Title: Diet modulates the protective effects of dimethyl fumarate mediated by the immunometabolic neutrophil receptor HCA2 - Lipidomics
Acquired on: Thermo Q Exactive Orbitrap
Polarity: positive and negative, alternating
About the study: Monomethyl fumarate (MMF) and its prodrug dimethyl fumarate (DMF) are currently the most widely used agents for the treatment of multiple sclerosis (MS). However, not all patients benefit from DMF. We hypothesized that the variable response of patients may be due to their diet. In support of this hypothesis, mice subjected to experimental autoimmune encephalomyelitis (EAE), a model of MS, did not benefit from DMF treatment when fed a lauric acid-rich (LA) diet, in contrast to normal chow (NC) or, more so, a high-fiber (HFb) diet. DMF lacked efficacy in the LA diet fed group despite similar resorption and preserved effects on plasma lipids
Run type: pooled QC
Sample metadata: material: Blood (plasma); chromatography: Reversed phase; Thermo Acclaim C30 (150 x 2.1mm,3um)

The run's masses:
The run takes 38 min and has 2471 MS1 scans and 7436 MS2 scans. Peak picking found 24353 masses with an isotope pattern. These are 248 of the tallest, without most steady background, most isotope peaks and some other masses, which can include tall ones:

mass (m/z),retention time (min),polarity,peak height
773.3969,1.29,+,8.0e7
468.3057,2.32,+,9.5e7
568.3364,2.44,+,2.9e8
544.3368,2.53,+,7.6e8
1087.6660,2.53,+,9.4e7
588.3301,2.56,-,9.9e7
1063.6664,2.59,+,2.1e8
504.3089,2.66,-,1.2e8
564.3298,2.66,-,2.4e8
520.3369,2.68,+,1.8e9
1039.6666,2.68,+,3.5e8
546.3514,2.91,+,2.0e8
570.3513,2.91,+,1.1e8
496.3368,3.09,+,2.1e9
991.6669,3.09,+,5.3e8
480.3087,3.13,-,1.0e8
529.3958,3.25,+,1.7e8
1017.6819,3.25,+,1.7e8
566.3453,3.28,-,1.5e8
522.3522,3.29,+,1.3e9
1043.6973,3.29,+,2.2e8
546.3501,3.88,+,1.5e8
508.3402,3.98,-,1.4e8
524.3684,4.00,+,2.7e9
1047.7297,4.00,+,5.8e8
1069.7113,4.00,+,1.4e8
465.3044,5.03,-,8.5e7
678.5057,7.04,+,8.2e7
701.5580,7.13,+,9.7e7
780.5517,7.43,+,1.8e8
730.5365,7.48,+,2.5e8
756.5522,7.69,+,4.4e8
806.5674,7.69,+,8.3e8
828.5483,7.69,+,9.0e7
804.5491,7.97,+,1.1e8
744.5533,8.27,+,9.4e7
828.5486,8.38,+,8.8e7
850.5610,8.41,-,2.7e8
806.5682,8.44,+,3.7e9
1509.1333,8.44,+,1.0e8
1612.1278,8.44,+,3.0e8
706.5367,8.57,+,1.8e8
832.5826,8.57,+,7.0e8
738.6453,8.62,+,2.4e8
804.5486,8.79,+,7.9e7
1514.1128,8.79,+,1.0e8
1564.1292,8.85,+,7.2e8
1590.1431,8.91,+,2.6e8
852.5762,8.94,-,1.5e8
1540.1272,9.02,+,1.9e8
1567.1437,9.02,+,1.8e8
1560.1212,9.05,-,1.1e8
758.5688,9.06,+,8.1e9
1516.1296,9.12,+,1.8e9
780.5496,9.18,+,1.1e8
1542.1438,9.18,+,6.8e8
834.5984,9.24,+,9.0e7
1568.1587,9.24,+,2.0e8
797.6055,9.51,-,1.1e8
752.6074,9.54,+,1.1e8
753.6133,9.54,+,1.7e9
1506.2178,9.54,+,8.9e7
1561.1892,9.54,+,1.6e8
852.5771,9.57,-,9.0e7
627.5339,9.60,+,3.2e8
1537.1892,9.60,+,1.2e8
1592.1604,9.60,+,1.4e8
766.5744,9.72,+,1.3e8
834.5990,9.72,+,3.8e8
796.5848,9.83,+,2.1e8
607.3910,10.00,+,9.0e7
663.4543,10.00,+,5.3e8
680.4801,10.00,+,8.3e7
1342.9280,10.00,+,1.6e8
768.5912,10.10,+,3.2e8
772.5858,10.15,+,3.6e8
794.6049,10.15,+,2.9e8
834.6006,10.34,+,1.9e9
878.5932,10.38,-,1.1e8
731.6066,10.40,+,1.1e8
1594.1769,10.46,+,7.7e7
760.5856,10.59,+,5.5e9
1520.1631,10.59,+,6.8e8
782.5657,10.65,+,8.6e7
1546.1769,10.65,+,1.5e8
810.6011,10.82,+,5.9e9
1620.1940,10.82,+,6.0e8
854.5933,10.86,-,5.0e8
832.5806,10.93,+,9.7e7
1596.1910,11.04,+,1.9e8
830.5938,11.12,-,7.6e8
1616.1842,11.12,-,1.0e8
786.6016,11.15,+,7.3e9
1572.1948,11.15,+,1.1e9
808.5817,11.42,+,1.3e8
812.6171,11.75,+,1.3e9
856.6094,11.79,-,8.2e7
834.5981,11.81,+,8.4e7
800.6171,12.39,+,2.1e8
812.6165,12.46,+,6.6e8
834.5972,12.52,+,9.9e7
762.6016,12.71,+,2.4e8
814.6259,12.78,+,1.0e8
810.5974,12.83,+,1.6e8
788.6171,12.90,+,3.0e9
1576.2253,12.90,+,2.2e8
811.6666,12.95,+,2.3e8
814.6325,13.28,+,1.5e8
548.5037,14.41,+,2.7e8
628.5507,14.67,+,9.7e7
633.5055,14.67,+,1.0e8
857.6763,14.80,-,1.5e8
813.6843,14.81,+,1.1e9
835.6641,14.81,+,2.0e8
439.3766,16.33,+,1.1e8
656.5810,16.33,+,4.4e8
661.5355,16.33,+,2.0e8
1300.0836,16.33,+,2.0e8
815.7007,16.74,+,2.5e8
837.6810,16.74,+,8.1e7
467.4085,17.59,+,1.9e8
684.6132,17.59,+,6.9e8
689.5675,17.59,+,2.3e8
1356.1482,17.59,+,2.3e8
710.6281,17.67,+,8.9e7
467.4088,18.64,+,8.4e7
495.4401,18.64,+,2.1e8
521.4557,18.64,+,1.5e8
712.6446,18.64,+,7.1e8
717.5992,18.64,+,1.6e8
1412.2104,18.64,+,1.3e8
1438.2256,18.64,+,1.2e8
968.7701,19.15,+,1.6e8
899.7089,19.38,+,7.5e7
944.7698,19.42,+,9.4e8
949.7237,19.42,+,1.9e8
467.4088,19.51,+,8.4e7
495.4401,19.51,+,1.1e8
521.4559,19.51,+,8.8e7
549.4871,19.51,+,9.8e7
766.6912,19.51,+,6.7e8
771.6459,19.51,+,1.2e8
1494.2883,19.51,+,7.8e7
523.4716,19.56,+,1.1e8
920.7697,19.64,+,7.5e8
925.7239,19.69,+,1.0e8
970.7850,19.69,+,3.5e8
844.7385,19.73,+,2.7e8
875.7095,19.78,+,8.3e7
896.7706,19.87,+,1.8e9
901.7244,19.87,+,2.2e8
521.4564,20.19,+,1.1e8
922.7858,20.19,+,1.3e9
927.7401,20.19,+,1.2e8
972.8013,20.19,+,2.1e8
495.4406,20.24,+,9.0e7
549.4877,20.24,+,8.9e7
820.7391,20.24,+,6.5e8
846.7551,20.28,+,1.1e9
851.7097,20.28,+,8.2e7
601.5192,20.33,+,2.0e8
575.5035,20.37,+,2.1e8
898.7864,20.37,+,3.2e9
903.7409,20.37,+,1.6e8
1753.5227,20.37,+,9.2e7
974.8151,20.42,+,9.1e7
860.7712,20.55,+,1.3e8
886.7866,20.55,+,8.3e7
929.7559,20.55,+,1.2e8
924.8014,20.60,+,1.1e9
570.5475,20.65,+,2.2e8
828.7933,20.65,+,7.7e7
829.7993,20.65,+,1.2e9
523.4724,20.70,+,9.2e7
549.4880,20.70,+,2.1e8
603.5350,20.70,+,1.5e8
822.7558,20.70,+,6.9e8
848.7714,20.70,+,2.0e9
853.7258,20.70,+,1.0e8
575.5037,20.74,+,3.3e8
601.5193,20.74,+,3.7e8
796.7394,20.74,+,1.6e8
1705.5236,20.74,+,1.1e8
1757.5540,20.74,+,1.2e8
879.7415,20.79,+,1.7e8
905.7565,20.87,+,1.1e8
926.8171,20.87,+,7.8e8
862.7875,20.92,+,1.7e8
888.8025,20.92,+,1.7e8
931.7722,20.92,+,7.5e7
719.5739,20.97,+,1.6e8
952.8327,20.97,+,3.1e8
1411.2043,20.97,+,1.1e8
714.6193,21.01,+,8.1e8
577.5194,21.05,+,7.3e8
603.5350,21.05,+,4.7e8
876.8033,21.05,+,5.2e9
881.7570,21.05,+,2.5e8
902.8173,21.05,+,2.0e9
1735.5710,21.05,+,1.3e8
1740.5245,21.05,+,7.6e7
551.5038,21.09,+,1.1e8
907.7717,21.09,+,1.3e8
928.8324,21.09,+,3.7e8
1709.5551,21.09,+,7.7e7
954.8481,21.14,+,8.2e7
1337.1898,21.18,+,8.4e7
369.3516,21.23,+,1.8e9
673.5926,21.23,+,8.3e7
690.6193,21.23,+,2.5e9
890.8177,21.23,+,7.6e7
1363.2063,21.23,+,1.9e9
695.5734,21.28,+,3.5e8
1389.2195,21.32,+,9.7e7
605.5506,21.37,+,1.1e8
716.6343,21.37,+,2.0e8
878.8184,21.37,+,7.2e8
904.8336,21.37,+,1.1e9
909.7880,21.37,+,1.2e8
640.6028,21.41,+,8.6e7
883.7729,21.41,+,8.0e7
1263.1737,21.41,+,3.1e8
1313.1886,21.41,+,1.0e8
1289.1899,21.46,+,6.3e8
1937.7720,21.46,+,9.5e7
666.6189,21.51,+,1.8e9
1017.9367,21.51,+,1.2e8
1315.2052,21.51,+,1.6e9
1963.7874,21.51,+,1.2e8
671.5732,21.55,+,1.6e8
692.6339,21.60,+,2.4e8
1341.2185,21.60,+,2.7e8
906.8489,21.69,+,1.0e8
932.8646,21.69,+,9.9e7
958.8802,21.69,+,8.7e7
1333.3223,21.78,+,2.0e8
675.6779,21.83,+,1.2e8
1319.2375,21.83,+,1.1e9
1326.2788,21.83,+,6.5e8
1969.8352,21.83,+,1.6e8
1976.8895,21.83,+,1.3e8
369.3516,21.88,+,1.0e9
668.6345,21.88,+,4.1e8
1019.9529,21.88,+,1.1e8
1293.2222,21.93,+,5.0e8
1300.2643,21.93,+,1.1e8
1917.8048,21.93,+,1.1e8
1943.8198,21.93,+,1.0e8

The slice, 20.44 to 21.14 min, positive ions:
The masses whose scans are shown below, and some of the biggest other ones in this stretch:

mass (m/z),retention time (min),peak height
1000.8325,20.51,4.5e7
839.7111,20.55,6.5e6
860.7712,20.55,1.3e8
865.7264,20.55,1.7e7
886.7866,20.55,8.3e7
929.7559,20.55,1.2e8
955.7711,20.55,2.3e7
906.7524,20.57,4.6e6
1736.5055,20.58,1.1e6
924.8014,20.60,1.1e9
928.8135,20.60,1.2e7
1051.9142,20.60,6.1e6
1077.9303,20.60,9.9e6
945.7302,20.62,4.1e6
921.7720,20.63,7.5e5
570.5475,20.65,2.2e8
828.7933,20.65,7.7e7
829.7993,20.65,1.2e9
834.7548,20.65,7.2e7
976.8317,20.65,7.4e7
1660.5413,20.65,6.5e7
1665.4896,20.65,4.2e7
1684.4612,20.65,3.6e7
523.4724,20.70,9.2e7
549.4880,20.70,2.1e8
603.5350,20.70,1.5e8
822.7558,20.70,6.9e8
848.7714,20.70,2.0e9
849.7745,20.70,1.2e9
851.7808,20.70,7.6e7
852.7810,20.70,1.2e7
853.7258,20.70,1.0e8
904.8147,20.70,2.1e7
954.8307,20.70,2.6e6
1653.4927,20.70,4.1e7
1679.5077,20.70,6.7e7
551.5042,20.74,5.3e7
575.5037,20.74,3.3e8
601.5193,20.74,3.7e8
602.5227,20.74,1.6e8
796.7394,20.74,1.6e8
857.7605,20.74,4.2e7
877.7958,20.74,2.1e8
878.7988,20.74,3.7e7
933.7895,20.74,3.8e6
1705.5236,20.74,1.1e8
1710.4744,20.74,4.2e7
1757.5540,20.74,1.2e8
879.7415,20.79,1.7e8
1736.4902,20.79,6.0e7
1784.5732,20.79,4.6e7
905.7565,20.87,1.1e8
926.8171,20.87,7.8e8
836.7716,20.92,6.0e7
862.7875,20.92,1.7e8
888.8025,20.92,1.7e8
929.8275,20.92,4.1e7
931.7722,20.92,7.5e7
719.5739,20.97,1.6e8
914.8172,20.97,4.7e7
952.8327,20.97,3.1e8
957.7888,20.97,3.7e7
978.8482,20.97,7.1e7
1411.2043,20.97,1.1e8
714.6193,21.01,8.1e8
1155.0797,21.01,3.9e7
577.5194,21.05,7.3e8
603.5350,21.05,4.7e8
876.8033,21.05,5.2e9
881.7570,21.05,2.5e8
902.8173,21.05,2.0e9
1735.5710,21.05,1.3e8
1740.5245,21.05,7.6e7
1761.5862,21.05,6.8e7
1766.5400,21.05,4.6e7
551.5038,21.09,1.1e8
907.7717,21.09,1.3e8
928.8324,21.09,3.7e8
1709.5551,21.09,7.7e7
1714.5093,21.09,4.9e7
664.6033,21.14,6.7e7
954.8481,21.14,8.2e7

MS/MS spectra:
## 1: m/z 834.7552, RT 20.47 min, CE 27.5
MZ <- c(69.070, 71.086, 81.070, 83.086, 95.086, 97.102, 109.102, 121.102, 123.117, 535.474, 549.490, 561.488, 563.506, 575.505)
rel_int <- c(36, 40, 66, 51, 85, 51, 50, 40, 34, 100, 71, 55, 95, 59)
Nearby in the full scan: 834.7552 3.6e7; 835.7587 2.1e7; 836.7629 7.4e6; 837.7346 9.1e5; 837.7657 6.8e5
Assigned ions: 563.506 C36H67O4+, 549.490 C35H65O4+, 535.474 C34H63O4+, 95.086 C7H11+. Level 3: TG 49:2 | C52H96O6 | [M+NH4]+. Sum composition; the individual chains are not resolved.

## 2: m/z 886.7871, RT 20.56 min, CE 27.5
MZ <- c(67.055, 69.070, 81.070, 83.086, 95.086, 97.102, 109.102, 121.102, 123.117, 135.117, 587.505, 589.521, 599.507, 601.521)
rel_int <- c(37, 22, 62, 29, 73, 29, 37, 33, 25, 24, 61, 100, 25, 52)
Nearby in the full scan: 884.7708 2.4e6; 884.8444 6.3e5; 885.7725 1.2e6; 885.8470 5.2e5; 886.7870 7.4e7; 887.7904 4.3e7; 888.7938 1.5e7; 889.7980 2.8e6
triacylglycerol; TG 53:4; C56H100O6; [M+NH4]+.

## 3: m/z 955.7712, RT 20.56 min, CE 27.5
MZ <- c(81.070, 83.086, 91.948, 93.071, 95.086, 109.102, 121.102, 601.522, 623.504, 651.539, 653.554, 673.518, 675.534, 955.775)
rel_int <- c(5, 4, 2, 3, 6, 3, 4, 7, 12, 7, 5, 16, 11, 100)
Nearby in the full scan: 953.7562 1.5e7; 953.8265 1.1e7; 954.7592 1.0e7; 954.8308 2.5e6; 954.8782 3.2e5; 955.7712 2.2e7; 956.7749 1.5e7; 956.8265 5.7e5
Likely formula C61H104O6 ([M+Na]+, ion C61H104NaO6+). (p = 0.90) Class: Glycerolipids.

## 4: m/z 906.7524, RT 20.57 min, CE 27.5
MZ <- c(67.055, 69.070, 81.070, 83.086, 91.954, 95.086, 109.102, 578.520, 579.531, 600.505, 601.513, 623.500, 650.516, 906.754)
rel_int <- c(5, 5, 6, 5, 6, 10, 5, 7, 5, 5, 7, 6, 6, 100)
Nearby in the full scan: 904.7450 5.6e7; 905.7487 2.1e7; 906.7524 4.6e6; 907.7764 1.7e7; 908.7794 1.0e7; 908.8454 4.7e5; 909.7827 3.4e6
Best ion formula, uncertain: C58H100NO6+. (p = 0.75) Class: Glycerolipids.

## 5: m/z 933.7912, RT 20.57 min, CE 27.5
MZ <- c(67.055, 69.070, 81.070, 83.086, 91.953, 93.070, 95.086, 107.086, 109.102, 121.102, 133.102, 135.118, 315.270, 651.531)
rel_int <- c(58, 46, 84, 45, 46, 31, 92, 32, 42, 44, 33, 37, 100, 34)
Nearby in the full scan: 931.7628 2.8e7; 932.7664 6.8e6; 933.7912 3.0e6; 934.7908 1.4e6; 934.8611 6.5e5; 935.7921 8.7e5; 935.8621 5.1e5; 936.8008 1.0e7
Best ion formula, uncertain: C61H105O6+.

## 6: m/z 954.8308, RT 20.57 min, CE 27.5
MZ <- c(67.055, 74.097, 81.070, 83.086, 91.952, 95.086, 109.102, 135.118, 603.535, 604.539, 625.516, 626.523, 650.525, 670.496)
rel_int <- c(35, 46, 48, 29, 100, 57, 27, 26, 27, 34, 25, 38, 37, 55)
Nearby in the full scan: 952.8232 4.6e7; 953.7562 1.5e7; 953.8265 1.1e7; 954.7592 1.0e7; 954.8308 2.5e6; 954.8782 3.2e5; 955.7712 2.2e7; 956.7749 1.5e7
Small ions: 95.086 C7H11+, 83.086 C6H11+, 81.070 C6H9+, 74.097 C4H12N+, 67.055 C5H7+. No confident formula. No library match. The spectrum may be mixed.

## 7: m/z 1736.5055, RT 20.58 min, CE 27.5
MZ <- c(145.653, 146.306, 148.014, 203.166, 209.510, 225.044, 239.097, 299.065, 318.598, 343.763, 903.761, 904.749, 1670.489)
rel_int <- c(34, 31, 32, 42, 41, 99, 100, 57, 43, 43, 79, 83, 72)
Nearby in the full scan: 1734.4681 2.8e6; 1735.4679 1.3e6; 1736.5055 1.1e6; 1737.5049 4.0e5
Best ion formula, uncertain: C110H200NaO12+. This ion alone may not settle the call. Some main peaks are unassigned, so the spectrum may be mixed.

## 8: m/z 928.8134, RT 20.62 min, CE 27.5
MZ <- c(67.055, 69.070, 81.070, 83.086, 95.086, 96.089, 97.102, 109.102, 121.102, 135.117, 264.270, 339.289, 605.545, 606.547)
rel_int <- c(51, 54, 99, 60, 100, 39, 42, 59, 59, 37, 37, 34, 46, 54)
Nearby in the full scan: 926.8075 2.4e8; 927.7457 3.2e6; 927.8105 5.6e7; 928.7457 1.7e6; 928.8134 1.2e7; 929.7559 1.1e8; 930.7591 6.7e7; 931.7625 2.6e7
Best ion formula, uncertain: C59H108NO6+. The selected precursor is its M+2 isotope peak. (p = 0.72)

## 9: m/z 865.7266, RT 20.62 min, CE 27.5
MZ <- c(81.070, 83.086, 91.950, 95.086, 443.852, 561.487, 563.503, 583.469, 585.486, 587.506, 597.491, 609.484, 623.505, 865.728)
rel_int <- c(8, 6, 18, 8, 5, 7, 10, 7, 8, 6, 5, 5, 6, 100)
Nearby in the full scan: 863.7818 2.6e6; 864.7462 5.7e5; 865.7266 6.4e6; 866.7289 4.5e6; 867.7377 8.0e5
Assigned product ions: 585.486 C36H66NaO4+, 583.469 C36H64NaO4+, 95.086 C7H11+, 81.070 C6H9+. Ion formula C54H98NaO6+; adduct and structure open. (p = 0.95) Class: Glycerolipids.

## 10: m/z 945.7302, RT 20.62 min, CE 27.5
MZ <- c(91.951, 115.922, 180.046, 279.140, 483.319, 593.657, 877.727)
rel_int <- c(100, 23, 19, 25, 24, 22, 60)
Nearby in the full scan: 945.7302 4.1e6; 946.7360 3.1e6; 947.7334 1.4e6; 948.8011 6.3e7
Best ion formula, uncertain: C59H102KO6+. This ion alone may not settle the call.

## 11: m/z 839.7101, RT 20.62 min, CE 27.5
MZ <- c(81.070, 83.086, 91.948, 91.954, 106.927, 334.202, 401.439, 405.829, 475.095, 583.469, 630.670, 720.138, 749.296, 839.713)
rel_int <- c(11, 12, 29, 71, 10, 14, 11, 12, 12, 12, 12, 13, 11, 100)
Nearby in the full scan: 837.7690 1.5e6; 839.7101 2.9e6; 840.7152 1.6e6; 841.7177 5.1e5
Elutes with scan 1, and the two masses fit one molecule, C52H96O6, as [M+NH4]+ there and [M+Na]+ here. So this ion is probably C52H96NaO6+.

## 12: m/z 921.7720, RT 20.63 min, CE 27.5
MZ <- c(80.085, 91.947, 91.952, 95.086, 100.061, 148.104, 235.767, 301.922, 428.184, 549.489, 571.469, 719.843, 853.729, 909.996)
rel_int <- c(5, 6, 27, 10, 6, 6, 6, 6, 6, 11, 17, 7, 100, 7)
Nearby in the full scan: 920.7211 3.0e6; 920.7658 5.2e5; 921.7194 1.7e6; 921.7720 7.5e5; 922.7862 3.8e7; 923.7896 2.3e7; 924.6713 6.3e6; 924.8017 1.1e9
Best ion formula, uncertain: C59H102NO6+. The spectrum may be mixed.

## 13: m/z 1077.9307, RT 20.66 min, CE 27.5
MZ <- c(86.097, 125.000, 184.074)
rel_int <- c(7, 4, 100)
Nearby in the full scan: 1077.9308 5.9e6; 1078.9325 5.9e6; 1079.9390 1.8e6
Assigned ions: 184.074 C5H15NO4P+, 125.000 C2H6O4P+, 86.097 C5H12N+. Best ion formula, uncertain: C65H126N2O7P+. (p = 0.64)

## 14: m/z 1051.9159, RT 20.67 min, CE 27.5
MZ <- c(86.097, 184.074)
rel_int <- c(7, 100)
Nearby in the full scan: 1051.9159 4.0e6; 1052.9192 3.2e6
Likely formula C63H120NO7P ([M+NH4]+, ion C63H124N2O7P+). (p = 0.72).
Chance of each structure for C63H123N2O7P [M+H]+:
  CCCCCCCCC=CCCCCCCCCCCCCCC(=O)OC(C=CCCCCCCCCCCCCC)C(COP(=O)([O-])OCC[N+](C)(C)C)NC(=O)CCCCCCCCCCCCCCC: 0.06
  CCCCCCCCC=CCCCCCCCCCCCC(=O)OC(C=CCCCCCCCCCCCCC)C(COP(=O)([O-])OCC[N+](C)(C)C)NC(=O)CCCCCCCCCCCCCCCCC: 0.04
  none of these: 0.90

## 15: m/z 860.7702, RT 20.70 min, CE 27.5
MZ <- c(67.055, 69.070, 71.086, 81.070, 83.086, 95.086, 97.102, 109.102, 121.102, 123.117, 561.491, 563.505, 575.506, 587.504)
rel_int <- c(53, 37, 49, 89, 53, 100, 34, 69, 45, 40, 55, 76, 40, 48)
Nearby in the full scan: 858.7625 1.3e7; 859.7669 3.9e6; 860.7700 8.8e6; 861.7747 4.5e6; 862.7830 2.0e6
Fragment formulas: 563.505 C36H67O4+, 109.102 C8H13+, 95.086 C7H11+, 81.070 C6H9+. [M+NH4]+ of TG 51:3, C54H98O6 (rule-based lipid annotation).

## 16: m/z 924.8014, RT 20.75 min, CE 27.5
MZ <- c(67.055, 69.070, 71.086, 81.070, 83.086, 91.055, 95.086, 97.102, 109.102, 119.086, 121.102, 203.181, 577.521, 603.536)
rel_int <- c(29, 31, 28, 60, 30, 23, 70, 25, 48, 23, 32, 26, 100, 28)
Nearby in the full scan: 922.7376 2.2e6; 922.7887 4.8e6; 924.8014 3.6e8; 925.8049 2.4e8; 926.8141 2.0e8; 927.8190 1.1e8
[M+NH4]+ of TG 56:6, C59H102O6 (rule-based lipid annotation). Only the total of carbons and double bonds is known.

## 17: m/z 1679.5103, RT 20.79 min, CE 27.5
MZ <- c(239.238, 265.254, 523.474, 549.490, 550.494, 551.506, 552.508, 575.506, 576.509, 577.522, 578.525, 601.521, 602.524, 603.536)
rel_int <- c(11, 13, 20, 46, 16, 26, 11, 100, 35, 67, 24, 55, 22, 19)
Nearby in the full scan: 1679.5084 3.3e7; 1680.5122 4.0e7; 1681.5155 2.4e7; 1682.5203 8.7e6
Ion formula C106H200NO12+; adduct and structure open. This ion alone may not settle the call. Some main peaks are unassigned, so the spectrum may be mixed.

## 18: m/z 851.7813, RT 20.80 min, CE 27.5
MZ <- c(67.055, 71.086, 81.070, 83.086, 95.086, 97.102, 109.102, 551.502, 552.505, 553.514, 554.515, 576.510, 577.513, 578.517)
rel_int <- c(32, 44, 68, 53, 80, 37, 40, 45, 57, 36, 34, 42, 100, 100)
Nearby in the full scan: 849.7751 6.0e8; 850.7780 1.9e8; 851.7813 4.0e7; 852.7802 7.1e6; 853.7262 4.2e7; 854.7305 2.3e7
Best ion formula, uncertain: C52H103N2O6+. This ion alone may not settle the call. (p = 0.73)

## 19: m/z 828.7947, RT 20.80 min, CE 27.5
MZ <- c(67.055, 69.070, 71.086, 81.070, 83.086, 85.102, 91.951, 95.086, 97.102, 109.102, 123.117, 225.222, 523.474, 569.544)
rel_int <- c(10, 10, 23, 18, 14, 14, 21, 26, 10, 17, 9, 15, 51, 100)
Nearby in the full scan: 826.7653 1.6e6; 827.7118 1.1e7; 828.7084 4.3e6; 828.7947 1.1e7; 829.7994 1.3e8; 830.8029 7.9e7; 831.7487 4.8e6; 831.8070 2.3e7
Small ions: 109.102 C8H13+, 95.086 C7H11+, 85.102 C6H13+, 81.070 C6H9+, 71.086 C5H11+. No confident formula. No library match.

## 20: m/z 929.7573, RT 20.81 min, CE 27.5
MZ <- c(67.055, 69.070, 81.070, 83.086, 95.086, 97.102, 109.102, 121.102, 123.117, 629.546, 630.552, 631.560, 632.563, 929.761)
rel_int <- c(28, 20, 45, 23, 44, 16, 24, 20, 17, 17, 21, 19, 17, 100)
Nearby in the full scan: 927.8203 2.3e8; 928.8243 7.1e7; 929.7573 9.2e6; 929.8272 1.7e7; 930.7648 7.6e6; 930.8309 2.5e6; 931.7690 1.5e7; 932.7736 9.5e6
Elutes with scan 16, and together they fit one molecule, C59H102O6, as [M+NH4]+ there and [M+Na]+ here. That would make the ion C59H102NaO6+.

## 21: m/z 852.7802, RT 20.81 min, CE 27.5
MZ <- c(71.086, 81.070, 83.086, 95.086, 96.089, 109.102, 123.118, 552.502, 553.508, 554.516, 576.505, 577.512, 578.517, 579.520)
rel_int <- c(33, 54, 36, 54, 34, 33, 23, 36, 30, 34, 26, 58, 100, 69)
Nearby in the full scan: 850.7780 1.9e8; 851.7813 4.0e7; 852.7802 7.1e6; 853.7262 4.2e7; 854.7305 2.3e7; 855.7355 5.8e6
Small ions: 109.102 C8H13+, 95.086 C7H11+, 83.086 C6H11+, 81.070 C6H9+, 71.086 C5H11+. No confident formula. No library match.

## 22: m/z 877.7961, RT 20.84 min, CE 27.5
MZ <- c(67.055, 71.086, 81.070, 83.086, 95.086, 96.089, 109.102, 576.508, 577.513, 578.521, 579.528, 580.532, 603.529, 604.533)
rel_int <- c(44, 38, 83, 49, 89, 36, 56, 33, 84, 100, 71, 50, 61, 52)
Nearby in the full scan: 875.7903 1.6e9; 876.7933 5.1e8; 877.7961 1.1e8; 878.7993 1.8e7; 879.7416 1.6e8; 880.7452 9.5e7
Best ion formula, uncertain: C54H105N2O6+. This ion alone may not settle the call. (p = 0.85)

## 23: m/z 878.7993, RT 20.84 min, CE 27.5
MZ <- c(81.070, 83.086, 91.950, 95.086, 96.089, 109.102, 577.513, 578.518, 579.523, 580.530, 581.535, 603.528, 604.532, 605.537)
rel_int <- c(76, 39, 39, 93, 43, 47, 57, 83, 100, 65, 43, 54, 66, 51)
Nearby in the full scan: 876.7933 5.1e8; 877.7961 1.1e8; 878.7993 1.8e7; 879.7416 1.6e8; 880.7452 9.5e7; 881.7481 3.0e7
Best ion formula, uncertain: C55H106NO6+. The selected precursor is its M+2 isotope peak. (p = 0.66)

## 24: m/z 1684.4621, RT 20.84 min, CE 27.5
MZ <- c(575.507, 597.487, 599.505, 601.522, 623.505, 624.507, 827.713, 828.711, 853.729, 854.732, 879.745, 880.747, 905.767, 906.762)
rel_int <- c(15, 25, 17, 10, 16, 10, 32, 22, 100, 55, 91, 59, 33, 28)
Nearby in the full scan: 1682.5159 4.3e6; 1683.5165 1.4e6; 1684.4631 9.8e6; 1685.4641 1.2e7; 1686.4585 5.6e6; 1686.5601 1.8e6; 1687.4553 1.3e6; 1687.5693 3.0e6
Best ion formula, uncertain: C106H196NaO12+. This ion alone may not settle the call. Some main peaks are unassigned, so the spectrum may be mixed.

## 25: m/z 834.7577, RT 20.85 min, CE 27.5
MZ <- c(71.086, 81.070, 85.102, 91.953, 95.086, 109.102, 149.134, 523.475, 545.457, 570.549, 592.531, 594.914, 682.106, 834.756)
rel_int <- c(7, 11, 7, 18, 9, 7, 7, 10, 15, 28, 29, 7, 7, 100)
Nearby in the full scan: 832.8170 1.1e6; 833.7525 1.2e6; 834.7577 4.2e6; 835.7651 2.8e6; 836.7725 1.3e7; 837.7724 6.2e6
Best ion formula, uncertain: C52H100NO6+. A better scan would help confirm this. (p = 0.74)

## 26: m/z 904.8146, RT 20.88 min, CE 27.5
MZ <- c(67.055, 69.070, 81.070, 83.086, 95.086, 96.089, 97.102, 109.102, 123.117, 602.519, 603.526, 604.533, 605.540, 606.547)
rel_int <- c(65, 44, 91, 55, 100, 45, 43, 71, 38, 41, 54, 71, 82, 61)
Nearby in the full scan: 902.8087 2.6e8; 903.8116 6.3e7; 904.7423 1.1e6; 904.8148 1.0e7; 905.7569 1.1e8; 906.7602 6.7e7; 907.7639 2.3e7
Small ions: 109.102 C8H13+, 95.086 C7H11+, 83.086 C6H11+, 81.070 C6H9+, 67.055 C5H7+. No confident formula. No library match.

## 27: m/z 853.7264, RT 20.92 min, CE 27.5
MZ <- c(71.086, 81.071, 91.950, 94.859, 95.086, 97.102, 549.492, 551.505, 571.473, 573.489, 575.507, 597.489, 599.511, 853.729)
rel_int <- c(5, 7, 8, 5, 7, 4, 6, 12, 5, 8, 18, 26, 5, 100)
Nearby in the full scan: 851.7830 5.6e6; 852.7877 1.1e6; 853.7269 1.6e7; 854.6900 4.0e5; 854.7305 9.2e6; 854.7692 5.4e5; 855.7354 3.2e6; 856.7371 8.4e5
Likely formula C53H98O6 ([M+Na]+, ion C53H98NaO6+). (p = 0.86)

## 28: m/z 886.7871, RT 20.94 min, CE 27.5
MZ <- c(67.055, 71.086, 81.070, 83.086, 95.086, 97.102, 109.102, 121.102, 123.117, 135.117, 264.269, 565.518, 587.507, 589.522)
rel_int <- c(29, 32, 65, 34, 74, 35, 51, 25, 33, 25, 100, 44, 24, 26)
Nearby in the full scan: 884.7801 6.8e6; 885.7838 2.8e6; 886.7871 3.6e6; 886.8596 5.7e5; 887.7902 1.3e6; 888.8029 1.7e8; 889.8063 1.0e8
Best ion formula, uncertain: C56H104NO6+. (p = 0.87) Class: Glycerolipids. A better scan would help confirm this.

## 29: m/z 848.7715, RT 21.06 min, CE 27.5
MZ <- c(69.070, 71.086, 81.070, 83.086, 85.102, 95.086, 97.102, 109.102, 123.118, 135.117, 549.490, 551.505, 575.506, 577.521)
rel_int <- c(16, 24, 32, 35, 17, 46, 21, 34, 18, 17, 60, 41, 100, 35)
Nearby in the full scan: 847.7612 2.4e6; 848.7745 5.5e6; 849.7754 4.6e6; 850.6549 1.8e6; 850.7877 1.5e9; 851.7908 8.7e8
Elutes with scan 27, and together they fit one molecule, C53H98O6, as [M+Na]+ there and [M+NH4]+ here. Fragments: 575.506 C37H67O4+, 549.490 C35H65O4+. Level 3: TG 50:2 | C53H98O6 | [M+NH4]+.

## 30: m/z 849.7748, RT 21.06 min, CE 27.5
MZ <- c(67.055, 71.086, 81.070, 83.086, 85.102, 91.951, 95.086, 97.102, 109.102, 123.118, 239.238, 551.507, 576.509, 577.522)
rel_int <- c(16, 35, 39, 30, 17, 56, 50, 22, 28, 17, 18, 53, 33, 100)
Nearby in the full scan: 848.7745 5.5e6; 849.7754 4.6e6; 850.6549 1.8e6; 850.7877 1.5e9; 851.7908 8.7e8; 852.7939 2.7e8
Best ion formula, uncertain: C53H102NO6+.

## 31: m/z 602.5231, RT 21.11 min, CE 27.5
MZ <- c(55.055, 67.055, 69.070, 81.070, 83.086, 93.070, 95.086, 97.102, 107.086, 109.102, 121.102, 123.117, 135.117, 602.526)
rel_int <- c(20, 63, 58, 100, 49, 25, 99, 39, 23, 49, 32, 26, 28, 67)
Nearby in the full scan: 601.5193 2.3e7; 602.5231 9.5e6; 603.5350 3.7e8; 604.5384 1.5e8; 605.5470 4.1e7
Best ion formula, uncertain: C39H69O4+.

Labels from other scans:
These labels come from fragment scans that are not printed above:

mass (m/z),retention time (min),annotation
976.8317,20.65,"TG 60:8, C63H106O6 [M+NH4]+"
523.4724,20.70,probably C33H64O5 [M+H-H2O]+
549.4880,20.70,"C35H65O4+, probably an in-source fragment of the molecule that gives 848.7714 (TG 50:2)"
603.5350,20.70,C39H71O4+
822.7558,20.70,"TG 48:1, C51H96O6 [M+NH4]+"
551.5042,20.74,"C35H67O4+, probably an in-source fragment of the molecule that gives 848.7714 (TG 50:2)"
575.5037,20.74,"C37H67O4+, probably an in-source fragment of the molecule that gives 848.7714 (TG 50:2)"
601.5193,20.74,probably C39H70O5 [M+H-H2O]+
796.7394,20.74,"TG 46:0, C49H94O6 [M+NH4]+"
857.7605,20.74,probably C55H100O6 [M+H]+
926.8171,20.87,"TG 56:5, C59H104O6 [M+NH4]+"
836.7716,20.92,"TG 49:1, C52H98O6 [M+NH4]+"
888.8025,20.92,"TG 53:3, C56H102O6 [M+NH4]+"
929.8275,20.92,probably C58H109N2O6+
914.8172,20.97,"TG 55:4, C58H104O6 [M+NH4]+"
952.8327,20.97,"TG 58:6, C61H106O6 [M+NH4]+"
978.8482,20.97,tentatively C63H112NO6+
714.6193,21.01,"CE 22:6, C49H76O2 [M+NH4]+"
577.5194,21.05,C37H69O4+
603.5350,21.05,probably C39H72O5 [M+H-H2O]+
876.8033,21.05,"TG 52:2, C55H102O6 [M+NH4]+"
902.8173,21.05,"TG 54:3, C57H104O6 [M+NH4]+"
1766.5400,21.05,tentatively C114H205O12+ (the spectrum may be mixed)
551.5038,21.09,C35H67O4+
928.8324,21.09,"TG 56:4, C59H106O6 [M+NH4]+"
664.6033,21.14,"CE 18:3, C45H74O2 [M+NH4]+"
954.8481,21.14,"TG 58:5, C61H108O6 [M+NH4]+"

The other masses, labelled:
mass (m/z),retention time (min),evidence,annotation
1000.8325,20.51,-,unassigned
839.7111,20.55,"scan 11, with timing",probably [M+Na]+ of the molecule that gives 834.7548 (TG 49:2)
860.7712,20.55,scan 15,"TG 51:3, C54H98O6 [M+NH4]+"
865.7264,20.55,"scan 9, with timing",probably [M+Na]+ of the molecule that gives 860.7712 (TG 51:3)
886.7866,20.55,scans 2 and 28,"TG 53:4, C56H100O6 [M+NH4]+"
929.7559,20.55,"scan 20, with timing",probably [M+Na]+ of the molecule that gives 924.8014 (TG 56:6)
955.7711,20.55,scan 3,probably C61H104O6 [M+Na]+
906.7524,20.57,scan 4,tentatively C58H100NO6+
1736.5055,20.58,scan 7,tentatively C110H200NaO12+ (the spectrum may be mixed)
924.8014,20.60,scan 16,"TG 56:6, C59H102O6 [M+NH4]+"
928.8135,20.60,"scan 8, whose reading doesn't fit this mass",unassigned
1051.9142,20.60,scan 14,probably C63H120NO7P [M+NH4]+
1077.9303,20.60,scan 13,tentatively C65H126N2O7P+
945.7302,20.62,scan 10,tentatively C59H102KO6+
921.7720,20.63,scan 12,perhaps an isotope peak of C59H102NO6+
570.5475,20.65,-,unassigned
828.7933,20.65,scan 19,unassigned
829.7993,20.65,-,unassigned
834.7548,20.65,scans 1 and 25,"TG 49:2, C52H96O6 [M+NH4]+"
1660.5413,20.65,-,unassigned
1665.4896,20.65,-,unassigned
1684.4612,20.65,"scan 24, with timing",probably [2M+Na]+ of the molecule that gives 848.7714 (TG 50:2)
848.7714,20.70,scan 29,"TG 50:2, C53H98O6 [M+NH4]+"
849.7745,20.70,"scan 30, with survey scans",probably an isotope peak of 848.7714
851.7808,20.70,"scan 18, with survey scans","probably an isotope peak of 848.7714, and not the ion that its scan alone suggests"
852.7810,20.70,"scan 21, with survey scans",probably an isotope peak of 848.7714
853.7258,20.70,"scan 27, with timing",probably [M+Na]+ of the molecule that gives 848.7714 (TG 50:2)
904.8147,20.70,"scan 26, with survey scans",probably an isotope peak of 900.8021
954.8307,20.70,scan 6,unassigned
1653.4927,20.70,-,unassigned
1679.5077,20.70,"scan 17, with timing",probably [2M+NH4]+ of the molecule that gives 848.7714 (TG 50:2)
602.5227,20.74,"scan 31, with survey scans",probably an isotope peak of 601.5193
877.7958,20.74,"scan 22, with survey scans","probably an isotope peak of 874.7873, and not the ion that its scan alone suggests"
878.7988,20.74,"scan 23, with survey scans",probably an isotope peak of 874.7873
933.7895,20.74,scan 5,tentatively C61H105O6+
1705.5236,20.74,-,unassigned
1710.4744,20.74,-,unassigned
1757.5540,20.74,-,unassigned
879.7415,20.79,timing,probably [M+Na]+ of the molecule that gives 857.7605 (C55H100O6)
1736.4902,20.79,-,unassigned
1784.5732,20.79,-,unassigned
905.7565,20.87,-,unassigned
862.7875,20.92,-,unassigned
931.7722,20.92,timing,probably [M+Na]+ of the molecule that gives 926.8171 (TG 56:5)
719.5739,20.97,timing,probably [M+Na]+ of the molecule that gives 714.6193 (CE 22:6)
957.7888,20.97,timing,probably [M+Na]+ of the molecule that gives 952.8327 (TG 58:6)
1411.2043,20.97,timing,probably [2M+NH4]+ of the molecule that gives 714.6193 (CE 22:6)
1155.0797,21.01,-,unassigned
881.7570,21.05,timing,probably [M+Na]+ of the molecule that gives 876.8033 (TG 52:2)
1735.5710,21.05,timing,probably [2M+NH4]+ of the molecule that gives 876.8033 (TG 52:2)
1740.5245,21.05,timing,probably [2M+Na]+ of the molecule that gives 876.8033 (TG 52:2)
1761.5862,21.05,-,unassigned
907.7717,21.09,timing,probably [M+Na]+ of the molecule that gives 902.8173 (TG 54:3)
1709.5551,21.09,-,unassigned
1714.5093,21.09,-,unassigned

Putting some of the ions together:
- At 20.55 min, 2 masses probably come from one molecule, TG 51:3 (C54H98O6): 860.7712 [M+NH4]+ and 865.7264 [M+Na]+.
- At 20.60 min, 2 masses probably come from one molecule, TG 56:6 (C59H102O6): 924.8014 [M+NH4]+ and 929.7559 [M+Na]+.
- At 20.65 min, 2 masses probably come from one molecule, TG 49:2 (C52H96O6): 834.7548 [M+NH4]+ and 839.7111 [M+Na]+.
- At 20.70 min, 7 masses probably come from one molecule, TG 50:2 (C53H98O6): 848.7714 [M+NH4]+, 853.7258 [M+Na]+, 1684.4612 [2M+Na]+, 1679.5077 [2M+NH4]+, 549.4880 fragment, 551.5042 fragment and 575.5037 fragment.
- At 20.74 min, 2 masses probably come from one molecule, C55H100O6: 857.7605 [M+H]+ and 879.7415 [M+Na]+.
- At 20.87 min, 2 masses probably come from one molecule, TG 56:5 (C59H104O6): 926.8171 [M+NH4]+ and 931.7722 [M+Na]+.
- At 20.97 min, 2 masses probably come from one molecule, TG 58:6 (C61H106O6): 952.8327 [M+NH4]+ and 957.7888 [M+Na]+.
- At 21.01 min, 3 masses probably come from one molecule, CE 22:6 (C49H76O2): 714.6193 [M+NH4]+, 719.5739 [M+Na]+ and 1411.2043 [2M+NH4]+.
- At 21.05 min, 4 masses probably come from one molecule, TG 52:2 (C55H102O6): 876.8033 [M+NH4]+, 881.7570 [M+Na]+, 1740.5245 [2M+Na]+ and 1735.5710 [2M+NH4]+.
- At 21.05 min, 2 masses probably come from one molecule, TG 54:3 (C57H104O6): 902.8173 [M+NH4]+ and 907.7717 [M+Na]+.